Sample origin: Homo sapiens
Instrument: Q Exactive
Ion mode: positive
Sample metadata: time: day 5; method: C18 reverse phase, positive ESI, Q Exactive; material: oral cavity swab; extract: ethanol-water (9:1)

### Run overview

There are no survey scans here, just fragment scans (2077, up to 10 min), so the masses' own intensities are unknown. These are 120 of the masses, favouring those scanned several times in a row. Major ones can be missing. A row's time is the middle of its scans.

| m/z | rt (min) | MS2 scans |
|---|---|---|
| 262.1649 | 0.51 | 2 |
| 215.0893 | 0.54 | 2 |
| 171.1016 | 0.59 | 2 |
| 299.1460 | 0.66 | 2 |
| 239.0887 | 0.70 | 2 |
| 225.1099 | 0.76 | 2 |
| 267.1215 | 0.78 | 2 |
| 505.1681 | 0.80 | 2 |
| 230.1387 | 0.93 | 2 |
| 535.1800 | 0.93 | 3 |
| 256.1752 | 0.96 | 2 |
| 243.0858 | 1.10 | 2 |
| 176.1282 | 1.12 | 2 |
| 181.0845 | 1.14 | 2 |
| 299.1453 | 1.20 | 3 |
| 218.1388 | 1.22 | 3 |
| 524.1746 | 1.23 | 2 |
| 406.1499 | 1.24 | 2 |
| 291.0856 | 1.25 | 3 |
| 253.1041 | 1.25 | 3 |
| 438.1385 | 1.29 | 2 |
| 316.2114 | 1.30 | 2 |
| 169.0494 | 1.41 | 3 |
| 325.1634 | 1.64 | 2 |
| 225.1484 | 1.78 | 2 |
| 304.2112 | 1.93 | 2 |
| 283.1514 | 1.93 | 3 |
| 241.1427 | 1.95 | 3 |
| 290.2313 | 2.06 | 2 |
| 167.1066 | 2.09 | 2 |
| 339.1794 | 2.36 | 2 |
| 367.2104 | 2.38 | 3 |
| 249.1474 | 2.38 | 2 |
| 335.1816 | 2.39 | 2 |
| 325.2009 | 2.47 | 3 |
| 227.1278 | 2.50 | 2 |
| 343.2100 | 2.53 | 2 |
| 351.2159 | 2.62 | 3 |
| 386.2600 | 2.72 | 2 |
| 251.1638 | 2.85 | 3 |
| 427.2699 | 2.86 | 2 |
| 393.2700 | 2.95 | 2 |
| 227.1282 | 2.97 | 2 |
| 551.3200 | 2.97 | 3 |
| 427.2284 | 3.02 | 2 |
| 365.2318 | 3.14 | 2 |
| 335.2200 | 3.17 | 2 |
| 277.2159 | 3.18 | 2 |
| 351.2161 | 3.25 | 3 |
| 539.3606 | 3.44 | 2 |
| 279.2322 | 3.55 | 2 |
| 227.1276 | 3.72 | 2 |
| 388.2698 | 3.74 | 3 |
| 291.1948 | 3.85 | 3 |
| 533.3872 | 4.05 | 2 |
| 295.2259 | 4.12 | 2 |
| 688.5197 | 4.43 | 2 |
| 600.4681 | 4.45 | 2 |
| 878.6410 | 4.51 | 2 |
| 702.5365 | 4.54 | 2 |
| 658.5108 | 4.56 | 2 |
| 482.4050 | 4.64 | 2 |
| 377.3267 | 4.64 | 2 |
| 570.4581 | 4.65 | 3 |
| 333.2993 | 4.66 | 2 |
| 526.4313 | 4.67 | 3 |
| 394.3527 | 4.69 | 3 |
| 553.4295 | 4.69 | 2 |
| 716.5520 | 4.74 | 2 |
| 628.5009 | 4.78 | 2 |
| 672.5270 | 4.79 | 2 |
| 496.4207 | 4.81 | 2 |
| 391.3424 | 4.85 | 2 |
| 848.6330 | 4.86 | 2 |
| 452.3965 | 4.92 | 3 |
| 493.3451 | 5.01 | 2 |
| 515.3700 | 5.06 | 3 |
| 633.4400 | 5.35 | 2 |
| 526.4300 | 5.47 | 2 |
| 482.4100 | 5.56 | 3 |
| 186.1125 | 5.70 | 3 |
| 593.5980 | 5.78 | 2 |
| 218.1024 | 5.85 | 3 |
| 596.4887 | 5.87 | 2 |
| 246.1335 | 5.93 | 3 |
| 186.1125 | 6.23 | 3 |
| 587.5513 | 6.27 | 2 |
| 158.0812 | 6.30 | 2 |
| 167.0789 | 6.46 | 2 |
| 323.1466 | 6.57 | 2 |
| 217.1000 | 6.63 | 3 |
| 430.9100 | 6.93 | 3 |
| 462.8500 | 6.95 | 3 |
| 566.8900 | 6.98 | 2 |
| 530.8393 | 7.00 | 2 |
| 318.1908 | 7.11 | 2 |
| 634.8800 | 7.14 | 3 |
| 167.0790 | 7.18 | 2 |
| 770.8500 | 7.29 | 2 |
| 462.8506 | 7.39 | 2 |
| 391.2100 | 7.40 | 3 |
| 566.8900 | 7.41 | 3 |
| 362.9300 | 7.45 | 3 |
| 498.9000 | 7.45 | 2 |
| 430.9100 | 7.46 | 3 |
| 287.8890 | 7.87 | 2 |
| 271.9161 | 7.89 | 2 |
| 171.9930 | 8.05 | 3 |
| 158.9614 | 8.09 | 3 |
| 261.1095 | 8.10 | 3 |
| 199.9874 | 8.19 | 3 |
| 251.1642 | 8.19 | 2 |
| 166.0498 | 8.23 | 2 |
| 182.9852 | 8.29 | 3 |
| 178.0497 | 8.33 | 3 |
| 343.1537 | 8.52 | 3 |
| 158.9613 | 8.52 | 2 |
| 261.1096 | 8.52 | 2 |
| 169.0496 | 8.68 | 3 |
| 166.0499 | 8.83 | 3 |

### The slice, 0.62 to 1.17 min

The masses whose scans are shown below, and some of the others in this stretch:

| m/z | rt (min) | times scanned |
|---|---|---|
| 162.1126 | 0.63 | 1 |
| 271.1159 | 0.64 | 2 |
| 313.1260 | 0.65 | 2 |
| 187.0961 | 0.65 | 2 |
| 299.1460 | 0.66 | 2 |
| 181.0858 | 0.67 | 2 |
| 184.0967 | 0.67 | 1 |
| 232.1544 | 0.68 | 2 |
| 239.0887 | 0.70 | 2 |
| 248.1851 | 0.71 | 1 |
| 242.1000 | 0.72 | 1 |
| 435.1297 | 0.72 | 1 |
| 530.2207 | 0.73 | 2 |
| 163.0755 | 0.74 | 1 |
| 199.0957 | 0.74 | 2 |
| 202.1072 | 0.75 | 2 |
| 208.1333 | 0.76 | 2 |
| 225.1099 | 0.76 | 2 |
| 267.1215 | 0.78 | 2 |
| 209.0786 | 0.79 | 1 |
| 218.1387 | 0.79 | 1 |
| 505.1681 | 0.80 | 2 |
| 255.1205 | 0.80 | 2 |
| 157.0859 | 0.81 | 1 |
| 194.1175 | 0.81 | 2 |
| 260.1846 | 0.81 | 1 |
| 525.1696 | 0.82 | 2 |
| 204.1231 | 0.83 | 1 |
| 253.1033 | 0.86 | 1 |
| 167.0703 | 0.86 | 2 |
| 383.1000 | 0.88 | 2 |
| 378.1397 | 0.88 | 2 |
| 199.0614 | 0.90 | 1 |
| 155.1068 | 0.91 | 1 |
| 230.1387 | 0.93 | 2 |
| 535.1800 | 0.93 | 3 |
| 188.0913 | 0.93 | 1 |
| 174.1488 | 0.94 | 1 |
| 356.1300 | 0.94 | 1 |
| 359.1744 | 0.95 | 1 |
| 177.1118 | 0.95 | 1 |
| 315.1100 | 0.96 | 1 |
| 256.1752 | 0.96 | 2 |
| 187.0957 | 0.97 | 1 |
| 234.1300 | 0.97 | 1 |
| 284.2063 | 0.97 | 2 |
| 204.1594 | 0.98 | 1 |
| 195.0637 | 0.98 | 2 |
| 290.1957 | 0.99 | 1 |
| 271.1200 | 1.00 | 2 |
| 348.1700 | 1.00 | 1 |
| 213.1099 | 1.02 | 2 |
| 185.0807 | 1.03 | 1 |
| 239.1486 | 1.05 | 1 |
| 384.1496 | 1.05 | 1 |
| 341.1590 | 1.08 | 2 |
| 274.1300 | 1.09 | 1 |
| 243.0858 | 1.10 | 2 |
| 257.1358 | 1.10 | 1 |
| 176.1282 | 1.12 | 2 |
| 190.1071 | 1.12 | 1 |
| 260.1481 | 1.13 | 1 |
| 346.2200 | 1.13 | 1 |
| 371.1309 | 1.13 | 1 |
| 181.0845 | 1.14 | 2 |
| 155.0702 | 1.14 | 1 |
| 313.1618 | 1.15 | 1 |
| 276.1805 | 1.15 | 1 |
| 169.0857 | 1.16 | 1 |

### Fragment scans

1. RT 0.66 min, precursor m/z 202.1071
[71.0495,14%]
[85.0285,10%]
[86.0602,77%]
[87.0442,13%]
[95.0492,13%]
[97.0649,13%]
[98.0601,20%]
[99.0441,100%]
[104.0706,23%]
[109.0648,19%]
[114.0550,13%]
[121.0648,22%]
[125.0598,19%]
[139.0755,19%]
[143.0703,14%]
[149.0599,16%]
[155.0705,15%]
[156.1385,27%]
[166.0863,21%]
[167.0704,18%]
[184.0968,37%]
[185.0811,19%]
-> Composition C9H16NO4+; not identified further. Possibly formed in the source. (p = 1.00).
Peaks:
  71.0495 C4H7O+
  85.0285 C4H5O2+
  86.0602 C4H8NO+
  87.0442 C4H7O2+
  95.0492 C6H7O+
  97.0649 C6H9O+
  98.0601 C5H8NO+
  99.0441 C5H7O2+
  104.0706 C4H10NO2+
  109.0648 C7H9O+
  114.0550 C5H8NO2+
  121.0648 C8H9O+
  125.0598 C7H9O2+
  139.0755 C8H11O2+
  143.0703 C7H11O3+
  149.0599 C9H9O2+
  155.0705 C8H11O3+
  166.0863 C9H12NO2+
  167.0704 C9H11O3+
  184.0968 C9H14NO3+
  185.0811 C9H13O4+

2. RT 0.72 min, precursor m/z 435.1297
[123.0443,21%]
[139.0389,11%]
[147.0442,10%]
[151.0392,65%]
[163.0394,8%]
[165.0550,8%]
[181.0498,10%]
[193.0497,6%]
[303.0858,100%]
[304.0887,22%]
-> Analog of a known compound (OCC1OC(Oc2cc(O)c3c(c2)OC(c2ccc(O)c(O)c2)C(O)C3)C(O)C1O); mass difference +12.0000, +C. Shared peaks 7, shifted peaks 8. So [M+H]+ of C21H22O10. The scaffold is a hypothesis.
Peaks:
  123.0443 C7H7O2+
  139.0389 C7H7O3+
  147.0442 C9H7O2+
  151.0392 C8H7O3+
  163.0394 C9H7O3+
  165.0550 C9H9O3+
  181.0498 C9H9O4+
  193.0497 C10H9O4+
  303.0858 C16H15O6+

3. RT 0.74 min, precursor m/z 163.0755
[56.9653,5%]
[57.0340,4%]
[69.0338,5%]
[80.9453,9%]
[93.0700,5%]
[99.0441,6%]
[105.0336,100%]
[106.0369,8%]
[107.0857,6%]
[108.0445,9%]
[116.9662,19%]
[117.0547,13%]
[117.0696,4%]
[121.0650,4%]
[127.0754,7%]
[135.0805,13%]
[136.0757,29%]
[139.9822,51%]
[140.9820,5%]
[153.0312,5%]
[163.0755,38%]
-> Composition C10H11O2+; not identified further. (p = 0.95).
Structure candidates for C10H10O2 [M+H]+, most likely first:
  Benzoylacetone, CC(=O)CC(=O)c1ccccc1 0.14
  Allyl benzoate, C=CCOC(=O)c1ccccc1 0.03
  something else 0.83
Peaks:
  57.0340 C3H5O+
  69.0338 C4H5O+
  93.0700 C7H9+
  99.0441 C5H7O2+
  105.0336 C7H5O+
  107.0857 C8H11+
  117.0696 C9H9+
  121.0650 C8H9O+
  163.0755 C10H11O2+ (precursor)

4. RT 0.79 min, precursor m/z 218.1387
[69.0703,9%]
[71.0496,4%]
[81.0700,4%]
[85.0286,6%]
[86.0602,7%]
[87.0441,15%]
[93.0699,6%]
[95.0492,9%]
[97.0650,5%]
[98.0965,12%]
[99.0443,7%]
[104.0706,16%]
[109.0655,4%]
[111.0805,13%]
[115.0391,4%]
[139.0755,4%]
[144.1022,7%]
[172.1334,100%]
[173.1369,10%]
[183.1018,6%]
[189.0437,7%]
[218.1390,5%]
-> Composition C10H20NO4+; not identified further. (p = 1.00). Class: Carboxylic acids and derivatives.
Peaks:
  69.0703 C5H9+
  71.0496 C4H7O+
  81.0700 C6H9+
  85.0286 C4H5O2+
  86.0602 C4H8NO+
  87.0441 C4H7O2+
  93.0699 C7H9+
  95.0492 C6H7O+
  97.0650 C6H9O+
  98.0965 C6H12N+
  99.0443 C5H7O2+
  104.0706 C4H10NO2+
  109.0655 C7H9O+
  111.0805 C7H11O+
  115.0391 C5H7O3+
  139.0755 C8H11O2+
  144.1022 C7H14NO2+
  172.1334 C9H18NO2+
  183.1018 C10H15O3+
  218.1390 C10H20NO4+ (precursor)

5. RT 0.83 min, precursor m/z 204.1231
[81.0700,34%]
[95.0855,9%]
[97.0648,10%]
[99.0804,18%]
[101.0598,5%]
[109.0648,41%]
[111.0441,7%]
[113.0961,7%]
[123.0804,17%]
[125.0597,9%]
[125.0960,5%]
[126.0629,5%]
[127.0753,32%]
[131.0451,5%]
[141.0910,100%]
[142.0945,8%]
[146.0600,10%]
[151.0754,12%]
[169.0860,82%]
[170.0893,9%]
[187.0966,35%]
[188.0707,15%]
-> C9H18NO4+; most likely C9H14O4 as [M+NH4]+. No structure assigned. (p = 0.98).
Peaks:
  81.0700 C6H9+
  95.0855 C7H11+
  97.0648 C6H9O+
  99.0804 C6H11O+
  101.0598 C5H9O2+
  109.0648 C7H9O+
  111.0441 C6H7O2+
  113.0961 C7H13O+
  125.0597 C7H9O2+
  127.0753 C7H11O2+
  141.0910 C8H13O2+
  151.0754 C9H11O2+
  169.0860 C9H13O3+
  187.0966 C9H15O4+

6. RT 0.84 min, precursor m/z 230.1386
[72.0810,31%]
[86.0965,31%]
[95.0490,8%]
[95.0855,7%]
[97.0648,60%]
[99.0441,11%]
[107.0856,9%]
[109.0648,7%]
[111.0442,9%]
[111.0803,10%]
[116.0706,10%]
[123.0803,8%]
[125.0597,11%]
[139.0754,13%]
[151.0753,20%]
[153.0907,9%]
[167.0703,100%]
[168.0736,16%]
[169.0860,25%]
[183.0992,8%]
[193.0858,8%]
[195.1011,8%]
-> Composition C11H20NO4+; not identified further. (p = 1.00).
Structure candidates for C11H19NO4 [M+H]+, most likely first:
  3-methyl-2-(5-oxohexanoylamino)butanoic acid, CC(=O)CCCC(=O)NC(C(=O)O)C(C)C 0.26
  4-methyl-2-(4-oxopentanoylamino)pentanoic acid, CC(=O)CCC(=O)NC(CC(C)C)C(=O)O 0.04
  CCC(C)C(=O)C(=O)NC(C(=O)O)C(C)C (in silico) 0.04
  something else 0.66
Peaks:
  72.0810 C4H10N+
  86.0965 C5H12N+
  95.0490 C6H7O+
  95.0855 C7H11+
  97.0648 C6H9O+
  99.0441 C5H7O2+
  107.0856 C8H11+
  109.0648 C7H9O+
  111.0442 C6H7O2+
  111.0803 C7H11O+
  116.0706 C5H10NO2+
  125.0597 C7H9O2+
  139.0754 C8H11O2+
  151.0753 C9H11O2+
  153.0907 C9H13O2+
  167.0703 C9H11O3+
  169.0860 C9H13O3+
  195.1011 C11H15O3+

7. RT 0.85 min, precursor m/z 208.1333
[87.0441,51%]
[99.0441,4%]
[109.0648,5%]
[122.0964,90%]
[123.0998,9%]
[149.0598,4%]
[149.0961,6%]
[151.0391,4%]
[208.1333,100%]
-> Composition C12H18NO2+; not identified further. (p = 0.99).
Peaks:
  87.0441 C4H7O2+
  99.0441 C5H7O2+
  109.0648 C7H9O+
  122.0964 C8H12N+
  149.0598 C9H9O2+
  208.1333 C12H18NO2+ (precursor)

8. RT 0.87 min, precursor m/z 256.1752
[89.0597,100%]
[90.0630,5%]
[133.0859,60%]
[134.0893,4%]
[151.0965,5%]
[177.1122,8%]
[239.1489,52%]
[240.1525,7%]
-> C10H22O6, seen as [M+NH4]+; assigned to pentaethylene glycol, OCCOCCOCCOCCOCCO. (p = 0.91). Class: Organooxygen compounds.
Structure candidates for C10H22O6 [M+NH4]+, most likely first:
  pentaethylene glycol, OCCOCCOCCOCCOCCO 0.91
  something else 0.09
Peaks:
  89.0597 C4H9O2+ (*CCOCCO)
  151.0965 C6H15O4+ (*OCCOCCOCCO)
  177.1122 C8H17O4+ (*CCOCCOCCOCCO)
  239.1489 C10H23O6+

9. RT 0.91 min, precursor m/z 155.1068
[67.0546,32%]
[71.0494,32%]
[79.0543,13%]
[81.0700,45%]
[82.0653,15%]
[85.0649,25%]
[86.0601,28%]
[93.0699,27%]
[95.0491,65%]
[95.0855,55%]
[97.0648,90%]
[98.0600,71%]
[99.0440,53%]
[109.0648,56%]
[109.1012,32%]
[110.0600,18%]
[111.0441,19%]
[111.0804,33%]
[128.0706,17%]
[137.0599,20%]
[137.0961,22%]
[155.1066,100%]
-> C9H15O2+; most likely C9H14O2 as [M+H]+. No structure assigned. (p = 0.94).
Peaks:
  67.0546 C5H7+
  71.0494 C4H7O+
  79.0543 C6H7+
  81.0700 C6H9+
  85.0649 C5H9O+
  93.0699 C7H9+
  95.0491 C6H7O+
  95.0855 C7H11+
  97.0648 C6H9O+
  99.0440 C5H7O2+
  109.0648 C7H9O+
  109.1012 C8H13+
  111.0441 C6H7O2+
  111.0804 C7H11O+
  137.0961 C9H13O+
  155.1066 C9H15O2+ (precursor)

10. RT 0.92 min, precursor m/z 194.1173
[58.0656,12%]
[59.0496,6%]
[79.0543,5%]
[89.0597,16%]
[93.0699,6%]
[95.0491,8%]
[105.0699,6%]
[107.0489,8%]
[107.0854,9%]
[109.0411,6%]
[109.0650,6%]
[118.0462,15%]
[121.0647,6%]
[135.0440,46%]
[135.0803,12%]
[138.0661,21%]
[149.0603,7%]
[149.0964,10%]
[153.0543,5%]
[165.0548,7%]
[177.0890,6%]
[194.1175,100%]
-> Composition C11H16NO2+; not identified further. (p = 0.99).
Peaks:
  59.0496 C3H7O+
  79.0543 C6H7+
  93.0699 C7H9+
  95.0491 C6H7O+
  105.0699 C8H9+
  107.0489 C7H7O+
  107.0854 C8H11+
  109.0650 C7H9O+
  121.0647 C8H9O+
  135.0440 C8H7O2+
  149.0603 C9H9O2+
  194.1175 C11H16NO2+ (precursor)

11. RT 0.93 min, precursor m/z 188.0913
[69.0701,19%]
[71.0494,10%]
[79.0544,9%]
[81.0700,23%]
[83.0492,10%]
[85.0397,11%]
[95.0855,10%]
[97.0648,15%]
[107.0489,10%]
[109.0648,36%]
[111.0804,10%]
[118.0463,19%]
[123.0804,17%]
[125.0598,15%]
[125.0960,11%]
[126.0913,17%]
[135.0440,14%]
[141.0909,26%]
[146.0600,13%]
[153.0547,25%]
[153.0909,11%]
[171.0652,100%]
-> C8H14NO4+; most likely C8H10O4 as [M+NH4]+. No structure assigned. (p = 0.96).
Peaks:
  69.0701 C5H9+
  71.0494 C4H7O+
  79.0544 C6H7+
  81.0700 C6H9+
  83.0492 C5H7O+
  95.0855 C7H11+
  97.0648 C6H9O+
  107.0489 C7H7O+
  109.0648 C7H9O+
  111.0804 C7H11O+
  125.0598 C7H9O2+
  135.0440 C8H7O2+
  153.0547 C8H9O3+
  171.0652 C8H11O4+

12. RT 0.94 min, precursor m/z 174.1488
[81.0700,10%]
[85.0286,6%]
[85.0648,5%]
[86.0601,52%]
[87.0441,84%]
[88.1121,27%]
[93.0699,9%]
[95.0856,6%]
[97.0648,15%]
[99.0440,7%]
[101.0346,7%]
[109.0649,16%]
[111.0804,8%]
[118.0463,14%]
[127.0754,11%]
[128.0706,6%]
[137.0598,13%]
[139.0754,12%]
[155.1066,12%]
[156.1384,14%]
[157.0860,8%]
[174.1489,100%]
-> C9H20NO2+; most likely C9H19NO2 as [M+H]+. No structure assigned. (p = 0.99).
Structure candidates for C9H19NO2 [M+H]+, most likely first:
  4-(pentylamino)butanoic acid, CCCCCNCCCC(=O)O 0.37
  4-(3-methylbutylamino)butanoic acid, CC(C)CCNCCCC(=O)O 0.05
  4-(2-methylbutylamino)butanoic acid, CCC(C)CNCCCC(=O)O 0.04
  something else 0.54
Peaks:
  81.0700 C6H9+
  85.0286 C4H5O2+
  85.0648 C5H9O+
  86.0601 C4H8NO+
  87.0441 C4H7O2+
  88.1121 C5H14N+
  93.0699 C7H9+
  95.0856 C7H11+
  97.0648 C6H9O+
  111.0804 C7H11O+
  156.1384 C9H18NO+
  174.1489 C9H20NO2+ (precursor)

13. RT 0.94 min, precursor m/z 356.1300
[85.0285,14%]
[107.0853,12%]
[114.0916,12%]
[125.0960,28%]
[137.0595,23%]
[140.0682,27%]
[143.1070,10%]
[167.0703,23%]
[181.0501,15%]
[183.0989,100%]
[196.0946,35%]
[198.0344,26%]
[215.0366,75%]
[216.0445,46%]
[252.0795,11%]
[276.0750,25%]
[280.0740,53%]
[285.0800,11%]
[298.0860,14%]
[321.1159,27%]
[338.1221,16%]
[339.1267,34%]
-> Probably not a sample metabolite as such: iron adduct ion, FeC16H28O5+. This scan alone may not settle the call. (p = 0.79)

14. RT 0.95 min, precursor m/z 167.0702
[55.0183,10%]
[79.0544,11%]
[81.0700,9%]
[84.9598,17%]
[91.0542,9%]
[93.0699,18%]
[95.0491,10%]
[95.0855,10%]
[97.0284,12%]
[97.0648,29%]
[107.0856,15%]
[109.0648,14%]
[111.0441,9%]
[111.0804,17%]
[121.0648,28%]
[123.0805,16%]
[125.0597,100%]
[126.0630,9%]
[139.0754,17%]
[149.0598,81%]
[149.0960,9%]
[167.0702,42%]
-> Composition C9H11O3+; not identified further. (p = 1.00).
Peaks:
  55.0183 C3H3O+
  79.0544 C6H7+
  81.0700 C6H9+
  91.0542 C7H7+
  93.0699 C7H9+
  95.0491 C6H7O+
  95.0855 C7H11+
  97.0284 C5H5O2+
  97.0648 C6H9O+
  109.0648 C7H9O+
  111.0441 C6H7O2+
  111.0804 C7H11O+
  121.0648 C8H9O+
  125.0597 C7H9O2+
  139.0754 C8H11O2+
  149.0598 C9H9O2+
  167.0702 C9H11O3+ (precursor)

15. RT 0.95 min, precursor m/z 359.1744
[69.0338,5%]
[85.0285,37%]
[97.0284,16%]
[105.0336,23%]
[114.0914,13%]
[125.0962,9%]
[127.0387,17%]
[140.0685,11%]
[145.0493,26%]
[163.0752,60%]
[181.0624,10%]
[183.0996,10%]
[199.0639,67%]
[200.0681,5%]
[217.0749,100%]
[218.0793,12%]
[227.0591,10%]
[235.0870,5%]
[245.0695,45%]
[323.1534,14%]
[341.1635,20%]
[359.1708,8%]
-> Candidate ion formulas, none certain: C15H27N4O4S+, score 0.15. Mass differences fit H2O to 341.1635, 2 H2O to 323.1534. Small ions: 114.0914 C6H12NO+, 97.0284 C5H5O2+, 85.0285 C4H5O2+, 69.0338 C4H5O+.

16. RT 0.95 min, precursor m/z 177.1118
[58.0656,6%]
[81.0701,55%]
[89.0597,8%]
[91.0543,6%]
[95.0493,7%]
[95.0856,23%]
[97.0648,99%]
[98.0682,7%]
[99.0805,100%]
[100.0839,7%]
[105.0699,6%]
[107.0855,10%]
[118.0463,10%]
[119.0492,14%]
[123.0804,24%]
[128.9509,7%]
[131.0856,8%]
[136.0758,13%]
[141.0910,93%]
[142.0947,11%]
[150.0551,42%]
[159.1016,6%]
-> C8H17O4+; most likely C8H16O4 as [M+H]+. No structure assigned. (p = 0.97).
Peaks:
  81.0701 C6H9+
  89.0597 C4H9O2+
  91.0543 C7H7+
  95.0493 C6H7O+
  95.0856 C7H11+
  97.0648 C6H9O+
  99.0805 C6H11O+
  105.0699 C8H9+
  141.0910 C8H13O2+
  159.1016 C8H15O3+

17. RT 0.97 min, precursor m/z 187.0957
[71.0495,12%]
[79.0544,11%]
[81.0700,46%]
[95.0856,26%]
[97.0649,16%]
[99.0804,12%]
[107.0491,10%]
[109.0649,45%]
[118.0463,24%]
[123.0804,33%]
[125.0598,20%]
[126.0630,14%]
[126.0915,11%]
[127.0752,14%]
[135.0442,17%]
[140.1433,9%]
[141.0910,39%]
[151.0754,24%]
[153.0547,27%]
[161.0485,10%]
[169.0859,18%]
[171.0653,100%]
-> Composition C9H15O4+; not identified further. Possibly formed in the source. (p = 1.00).
Peaks:
  71.0495 C4H7O+
  79.0544 C6H7+
  81.0700 C6H9+
  95.0856 C7H11+
  97.0649 C6H9O+
  99.0804 C6H11O+
  107.0491 C7H7O+
  109.0649 C7H9O+
  125.0598 C7H9O2+
  127.0752 C7H11O2+
  135.0442 C8H7O2+
  141.0910 C8H13O2+
  151.0754 C9H11O2+
  153.0547 C8H9O3+
  169.0859 C9H13O3+
  171.0653 C8H11O4+

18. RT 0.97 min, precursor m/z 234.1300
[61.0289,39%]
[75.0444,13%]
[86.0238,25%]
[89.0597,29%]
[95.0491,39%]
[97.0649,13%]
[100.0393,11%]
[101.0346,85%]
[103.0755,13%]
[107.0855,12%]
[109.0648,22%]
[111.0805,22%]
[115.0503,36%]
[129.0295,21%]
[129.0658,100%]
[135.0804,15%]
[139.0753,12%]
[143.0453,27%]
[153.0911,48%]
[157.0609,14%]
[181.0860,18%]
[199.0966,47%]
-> Small ions: 107.0855 C8H11+.

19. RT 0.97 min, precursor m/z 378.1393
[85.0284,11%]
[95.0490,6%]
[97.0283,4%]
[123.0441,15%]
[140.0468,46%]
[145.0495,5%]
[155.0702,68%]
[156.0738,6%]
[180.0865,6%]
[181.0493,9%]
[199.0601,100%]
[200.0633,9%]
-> [M+NH4]+ of C15H20O10: Glucosyringic acid, COc1cc(C(=O)O)cc(OC)c1OC1OC(CO)C(O)C(O)C1O, or an isomer much like it. (p = 0.94). Class: Tannins.
Structure candidates for C15H20O10 [M+NH4]+, most likely first:
  Glucosyringic acid, COc1cc(C(=O)O)cc(OC)c1OC1OC(CO)C(O)C(O)C1O 0.40
  Benzoic acid + 1O, 2MeO, O-Hex, COc1cc(C(=O)OC2OC(CO)C(O)C(O)C2O)cc(OC)c1O 0.12
  something else 0.48
Peaks:
  85.0284 C4H5O2+
  95.0490 C6H7O+
  97.0283 C5H5O2+
  123.0441 C7H7O2+
  140.0468 C7H8O3+•
  145.0495 C6H9O4+
  155.0702 C8H11O3+
  180.0865 C6H14NO5+
  181.0493 C9H9O4+
  199.0601 C9H11O5+

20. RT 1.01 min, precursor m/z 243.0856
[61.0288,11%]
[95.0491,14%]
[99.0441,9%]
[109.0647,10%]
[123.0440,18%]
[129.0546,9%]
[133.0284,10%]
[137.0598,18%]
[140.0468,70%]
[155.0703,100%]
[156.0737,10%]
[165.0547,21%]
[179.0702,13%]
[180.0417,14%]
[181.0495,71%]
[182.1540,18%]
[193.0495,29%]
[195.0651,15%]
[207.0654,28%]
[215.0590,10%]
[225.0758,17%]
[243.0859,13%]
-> C11H15O6+; most likely C11H14O6 as [M+H]+. No structure assigned. (p = 0.97). Class: Organooxygen compounds.
Structure candidates for C11H14O6 [M+H]+, most likely first:
  2,3-dihydroxy-1-(4-hydroxy-3,5-dimethoxyphenyl)propan-1-one, COc1cc(C(=O)C(O)CO)cc(OC)c1O 0.48
  methyl 2-hydroxy-2-(4-hydroxy-3,5-dimethoxyphenyl)acetate, COC(=O)C(O)c1cc(OC)c(O)c(OC)c1 0.04
  something else 0.48
Peaks:
  61.0288 C2H5O2+
  95.0491 C6H7O+
  99.0441 C5H7O2+
  109.0647 C7H9O+
  123.0440 C7H7O2+
  129.0546 C6H9O3+
  133.0284 C8H5O2+
  137.0598 C8H9O2+
  140.0468 C7H8O3+•
  155.0703 C8H11O3+
  165.0547 C9H9O3+
  179.0702 C10H11O3+
  180.0417 C9H8O4+•
  181.0495 C9H9O4+
  193.0495 C10H9O4+
  195.0651 C10H11O4+
  207.0654 C11H11O4+
  225.0758 C11H13O5+
  243.0859 C11H15O6+ (precursor)

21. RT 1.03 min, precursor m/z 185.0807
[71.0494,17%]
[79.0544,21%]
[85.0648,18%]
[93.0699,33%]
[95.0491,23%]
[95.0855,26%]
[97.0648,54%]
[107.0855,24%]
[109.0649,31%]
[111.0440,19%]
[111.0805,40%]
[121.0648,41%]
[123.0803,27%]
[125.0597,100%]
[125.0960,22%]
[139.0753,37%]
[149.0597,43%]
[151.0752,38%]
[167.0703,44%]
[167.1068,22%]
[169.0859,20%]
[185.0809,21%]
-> C9H13O4+; most likely C9H12O4 as [M+H]+. No structure assigned. (p = 0.84).
Peaks:
  71.0494 C4H7O+
  79.0544 C6H7+
  85.0648 C5H9O+
  93.0699 C7H9+
  95.0491 C6H7O+
  95.0855 C7H11+
  97.0648 C6H9O+
  107.0855 C8H11+
  109.0649 C7H9O+
  111.0440 C6H7O2+
  111.0805 C7H11O+
  121.0648 C8H9O+
  125.0597 C7H9O2+
  139.0753 C8H11O2+
  149.0597 C9H9O2+
  167.0703 C9H11O3+
  185.0809 C9H13O4+ (precursor)

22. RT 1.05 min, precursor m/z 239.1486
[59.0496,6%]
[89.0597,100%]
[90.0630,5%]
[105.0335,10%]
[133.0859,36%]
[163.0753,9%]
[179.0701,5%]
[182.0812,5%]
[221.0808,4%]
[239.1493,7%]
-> Comes out with scan 8, and the two masses fit one molecule, C10H22O6, as [M+NH4]+ there and [M+H]+ here. [M+H]+ of C10H22O6; probably pentaethylene glycol, OCCOCCOCCOCCOCCO or a near isomer. (p = 0.71). Class: Organooxygen compounds.
Structure candidates for C10H22O6 [M+H]+, most likely first:
  pentaethylene glycol, OCCOCCOCCOCCOCCO 0.44
  something else 0.56
Peaks:
  59.0496 C3H7O+
  89.0597 C4H9O2+
  105.0335 C7H5O+
  239.1493 C10H23O6+ (precursor)

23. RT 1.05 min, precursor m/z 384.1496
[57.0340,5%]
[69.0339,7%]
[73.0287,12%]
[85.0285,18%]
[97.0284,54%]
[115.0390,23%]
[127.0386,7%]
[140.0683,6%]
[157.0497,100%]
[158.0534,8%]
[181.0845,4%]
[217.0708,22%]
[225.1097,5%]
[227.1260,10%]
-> C14H26NO11+; most likely C14H22O11 as [M+NH4]+. No structure assigned. (p = 0.99). Class: Organooxygen compounds.
Peaks:
  57.0340 C3H5O+
  69.0339 C4H5O+
  73.0287 C3H5O2+
  85.0285 C4H5O2+
  97.0284 C5H5O2+
  115.0390 C5H7O3+
  127.0386 C6H7O3+
  157.0497 C7H9O4+
  217.0708 C9H13O6+

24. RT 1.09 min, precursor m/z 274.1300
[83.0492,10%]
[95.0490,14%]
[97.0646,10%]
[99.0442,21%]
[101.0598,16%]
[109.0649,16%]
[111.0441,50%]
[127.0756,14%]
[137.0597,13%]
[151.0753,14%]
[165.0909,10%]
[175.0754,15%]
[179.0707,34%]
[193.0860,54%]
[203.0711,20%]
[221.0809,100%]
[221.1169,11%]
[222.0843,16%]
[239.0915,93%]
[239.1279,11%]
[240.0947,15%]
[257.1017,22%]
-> C12H20NO6+; most likely C12H16O6 as [M+NH4]+. No structure assigned. (p = 0.98).
Peaks:
  83.0492 C5H7O+
  95.0490 C6H7O+
  97.0646 C6H9O+
  99.0442 C5H7O2+
  101.0598 C5H9O2+
  109.0649 C7H9O+
  111.0441 C6H7O2+
  127.0756 C7H11O2+
  137.0597 C8H9O2+
  151.0753 C9H11O2+
  165.0909 C10H13O2+
  175.0754 C11H11O2+
  179.0707 C10H11O3+
  193.0860 C11H13O3+
  203.0711 C12H11O3+
  221.0809 C12H13O4+
  239.0915 C12H15O5+
  257.1017 C12H17O6+

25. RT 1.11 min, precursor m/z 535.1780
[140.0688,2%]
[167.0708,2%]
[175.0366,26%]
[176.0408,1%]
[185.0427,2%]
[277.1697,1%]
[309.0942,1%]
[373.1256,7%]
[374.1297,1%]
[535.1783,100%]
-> Composition C24H32NaO12+; not identified further. (p = 0.91).
Peaks:
  167.0708 C9H11O3+
  175.0366 C8H8NaO3+
  185.0427 C6H10NaO5+
  309.0942 C13H18NaO7+
  373.1256 C18H22NaO7+
  535.1783 C24H32NaO12+ (precursor)

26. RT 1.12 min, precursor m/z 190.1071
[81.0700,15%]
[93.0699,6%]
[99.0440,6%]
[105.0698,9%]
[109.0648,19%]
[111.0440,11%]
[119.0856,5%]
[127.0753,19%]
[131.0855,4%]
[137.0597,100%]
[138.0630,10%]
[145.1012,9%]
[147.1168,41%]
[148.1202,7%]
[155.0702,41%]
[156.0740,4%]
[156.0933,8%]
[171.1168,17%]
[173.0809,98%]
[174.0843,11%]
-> C8H16NO4+; most likely C8H12O4 as [M+NH4]+. No structure assigned. (p = 0.92).
Peaks:
  81.0700 C6H9+
  93.0699 C7H9+
  99.0440 C5H7O2+
  109.0648 C7H9O+
  111.0440 C6H7O2+
  127.0753 C7H11O2+
  137.0597 C8H9O2+
  155.0702 C8H11O3+
  173.0809 C8H13O4+

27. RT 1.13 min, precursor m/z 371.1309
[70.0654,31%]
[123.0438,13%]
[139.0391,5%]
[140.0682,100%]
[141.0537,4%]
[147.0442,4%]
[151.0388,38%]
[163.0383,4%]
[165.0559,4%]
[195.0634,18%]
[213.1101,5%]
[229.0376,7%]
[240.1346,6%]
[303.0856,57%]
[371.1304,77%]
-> Small ions: 139.0391 C7H7O3+, 70.0654 C4H8N+.

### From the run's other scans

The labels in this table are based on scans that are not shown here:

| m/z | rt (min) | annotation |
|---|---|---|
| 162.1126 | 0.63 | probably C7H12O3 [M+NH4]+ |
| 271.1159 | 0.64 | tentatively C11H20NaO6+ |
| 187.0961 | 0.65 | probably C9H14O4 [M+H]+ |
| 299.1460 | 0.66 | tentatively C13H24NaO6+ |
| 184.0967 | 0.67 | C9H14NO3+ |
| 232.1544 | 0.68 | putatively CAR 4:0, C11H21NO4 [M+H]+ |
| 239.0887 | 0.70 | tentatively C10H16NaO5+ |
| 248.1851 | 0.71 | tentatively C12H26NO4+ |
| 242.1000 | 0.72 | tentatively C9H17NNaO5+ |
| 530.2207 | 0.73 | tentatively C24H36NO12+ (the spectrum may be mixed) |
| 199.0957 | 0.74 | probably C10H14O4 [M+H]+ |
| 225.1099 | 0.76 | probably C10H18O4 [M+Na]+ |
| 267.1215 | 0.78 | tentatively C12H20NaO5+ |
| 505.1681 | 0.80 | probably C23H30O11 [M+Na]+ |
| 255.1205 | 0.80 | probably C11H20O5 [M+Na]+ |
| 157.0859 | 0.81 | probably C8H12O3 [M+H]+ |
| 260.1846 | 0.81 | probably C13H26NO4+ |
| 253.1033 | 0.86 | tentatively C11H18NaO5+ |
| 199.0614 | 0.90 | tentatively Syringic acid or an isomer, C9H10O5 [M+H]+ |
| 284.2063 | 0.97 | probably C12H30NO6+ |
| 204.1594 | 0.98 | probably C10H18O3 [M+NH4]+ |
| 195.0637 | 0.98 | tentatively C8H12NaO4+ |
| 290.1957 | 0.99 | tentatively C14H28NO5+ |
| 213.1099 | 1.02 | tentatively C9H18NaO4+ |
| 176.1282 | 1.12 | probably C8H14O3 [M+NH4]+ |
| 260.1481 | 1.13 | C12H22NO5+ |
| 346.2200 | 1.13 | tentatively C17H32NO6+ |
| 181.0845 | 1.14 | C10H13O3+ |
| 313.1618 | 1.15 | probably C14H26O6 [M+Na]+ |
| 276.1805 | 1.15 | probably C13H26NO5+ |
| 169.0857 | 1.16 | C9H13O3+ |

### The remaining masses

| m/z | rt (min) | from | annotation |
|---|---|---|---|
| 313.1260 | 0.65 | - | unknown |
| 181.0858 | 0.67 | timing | probably [M+H-H2O]+ of the molecule that gives 199.0957 (C10H14O4) |
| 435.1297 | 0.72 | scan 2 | probably C21H22O10 [M+H]+ |
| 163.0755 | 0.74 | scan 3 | C10H11O2+ |
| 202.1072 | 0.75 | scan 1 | C9H16NO4+ |
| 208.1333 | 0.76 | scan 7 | C12H18NO2+ |
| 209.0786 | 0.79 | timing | probably [M+Na]+ of the molecule that gives 204.1231 (C9H14O4) |
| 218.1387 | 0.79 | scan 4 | C10H20NO4+ |
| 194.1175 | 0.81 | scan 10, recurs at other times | C11H16NO2+ (perhaps background, or a peak's tail) |
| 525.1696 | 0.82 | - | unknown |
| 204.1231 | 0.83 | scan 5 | probably C9H14O4 [M+NH4]+ |
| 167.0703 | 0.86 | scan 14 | C9H11O3+ |
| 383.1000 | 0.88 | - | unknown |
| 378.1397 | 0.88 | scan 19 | Glucosyringic acid or an isomer, C15H20O10 [M+NH4]+ |
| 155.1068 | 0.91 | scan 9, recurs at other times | probably C9H14O2 [M+H]+ (perhaps background, or a peak's tail) |
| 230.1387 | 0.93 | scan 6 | C11H20NO4+ |
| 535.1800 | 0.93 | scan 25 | C24H32NaO12+ |
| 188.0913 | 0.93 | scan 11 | probably C8H10O4 [M+NH4]+ |
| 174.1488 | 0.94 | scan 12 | probably C9H19NO2 [M+H]+ |
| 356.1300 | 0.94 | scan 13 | probably an iron adduct ion |
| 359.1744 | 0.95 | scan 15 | unknown |
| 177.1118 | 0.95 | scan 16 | probably C8H16O4 [M+H]+ |
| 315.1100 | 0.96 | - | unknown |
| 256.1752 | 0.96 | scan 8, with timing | probably [M+NH4]+ of the molecule that gives 239.1486 (likely pentaethylene glycol or an isomer), usually a lab contaminant |
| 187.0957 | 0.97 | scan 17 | C9H15O4+ |
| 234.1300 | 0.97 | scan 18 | unknown |
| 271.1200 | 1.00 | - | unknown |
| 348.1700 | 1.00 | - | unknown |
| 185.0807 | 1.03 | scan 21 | probably C9H12O4 [M+H]+ |
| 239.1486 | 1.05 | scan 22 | likely pentaethylene glycol or an isomer, C10H22O6 [M+H]+, usually a lab contaminant |
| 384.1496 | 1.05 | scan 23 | probably C14H22O11 [M+NH4]+ |
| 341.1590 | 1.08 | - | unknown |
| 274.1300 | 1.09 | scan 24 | probably C12H16O6 [M+NH4]+ |
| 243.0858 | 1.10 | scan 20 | probably C11H14O6 [M+H]+ |
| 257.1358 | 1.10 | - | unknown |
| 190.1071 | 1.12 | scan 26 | probably C8H12O4 [M+NH4]+ |
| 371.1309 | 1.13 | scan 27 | unknown |
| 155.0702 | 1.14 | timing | probably [M+H-H2O]+ of the molecule that gives 190.1071 (C8H12O4) |

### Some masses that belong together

- At 0.74 min, 2 masses probably come from one molecule, C10H14O4: 199.0957 [M+H]+ and 181.0858 [M+H-H2O]+.
- At 0.83 min, 2 masses probably come from one molecule, C9H14O4: 204.1231 [M+NH4]+ and 209.0786 [M+Na]+.
- At 1.05 min, 2 masses probably come from one molecule, likely pentaethylene glycol or an isomer (C10H22O6), usually a lab contaminant: 239.1486 [M+H]+ and 256.1752 [M+NH4]+.
- At 1.12 min, 2 masses probably come from one molecule, C8H12O4: 190.1071 [M+NH4]+ and 155.0702 [M+H-H2O]+.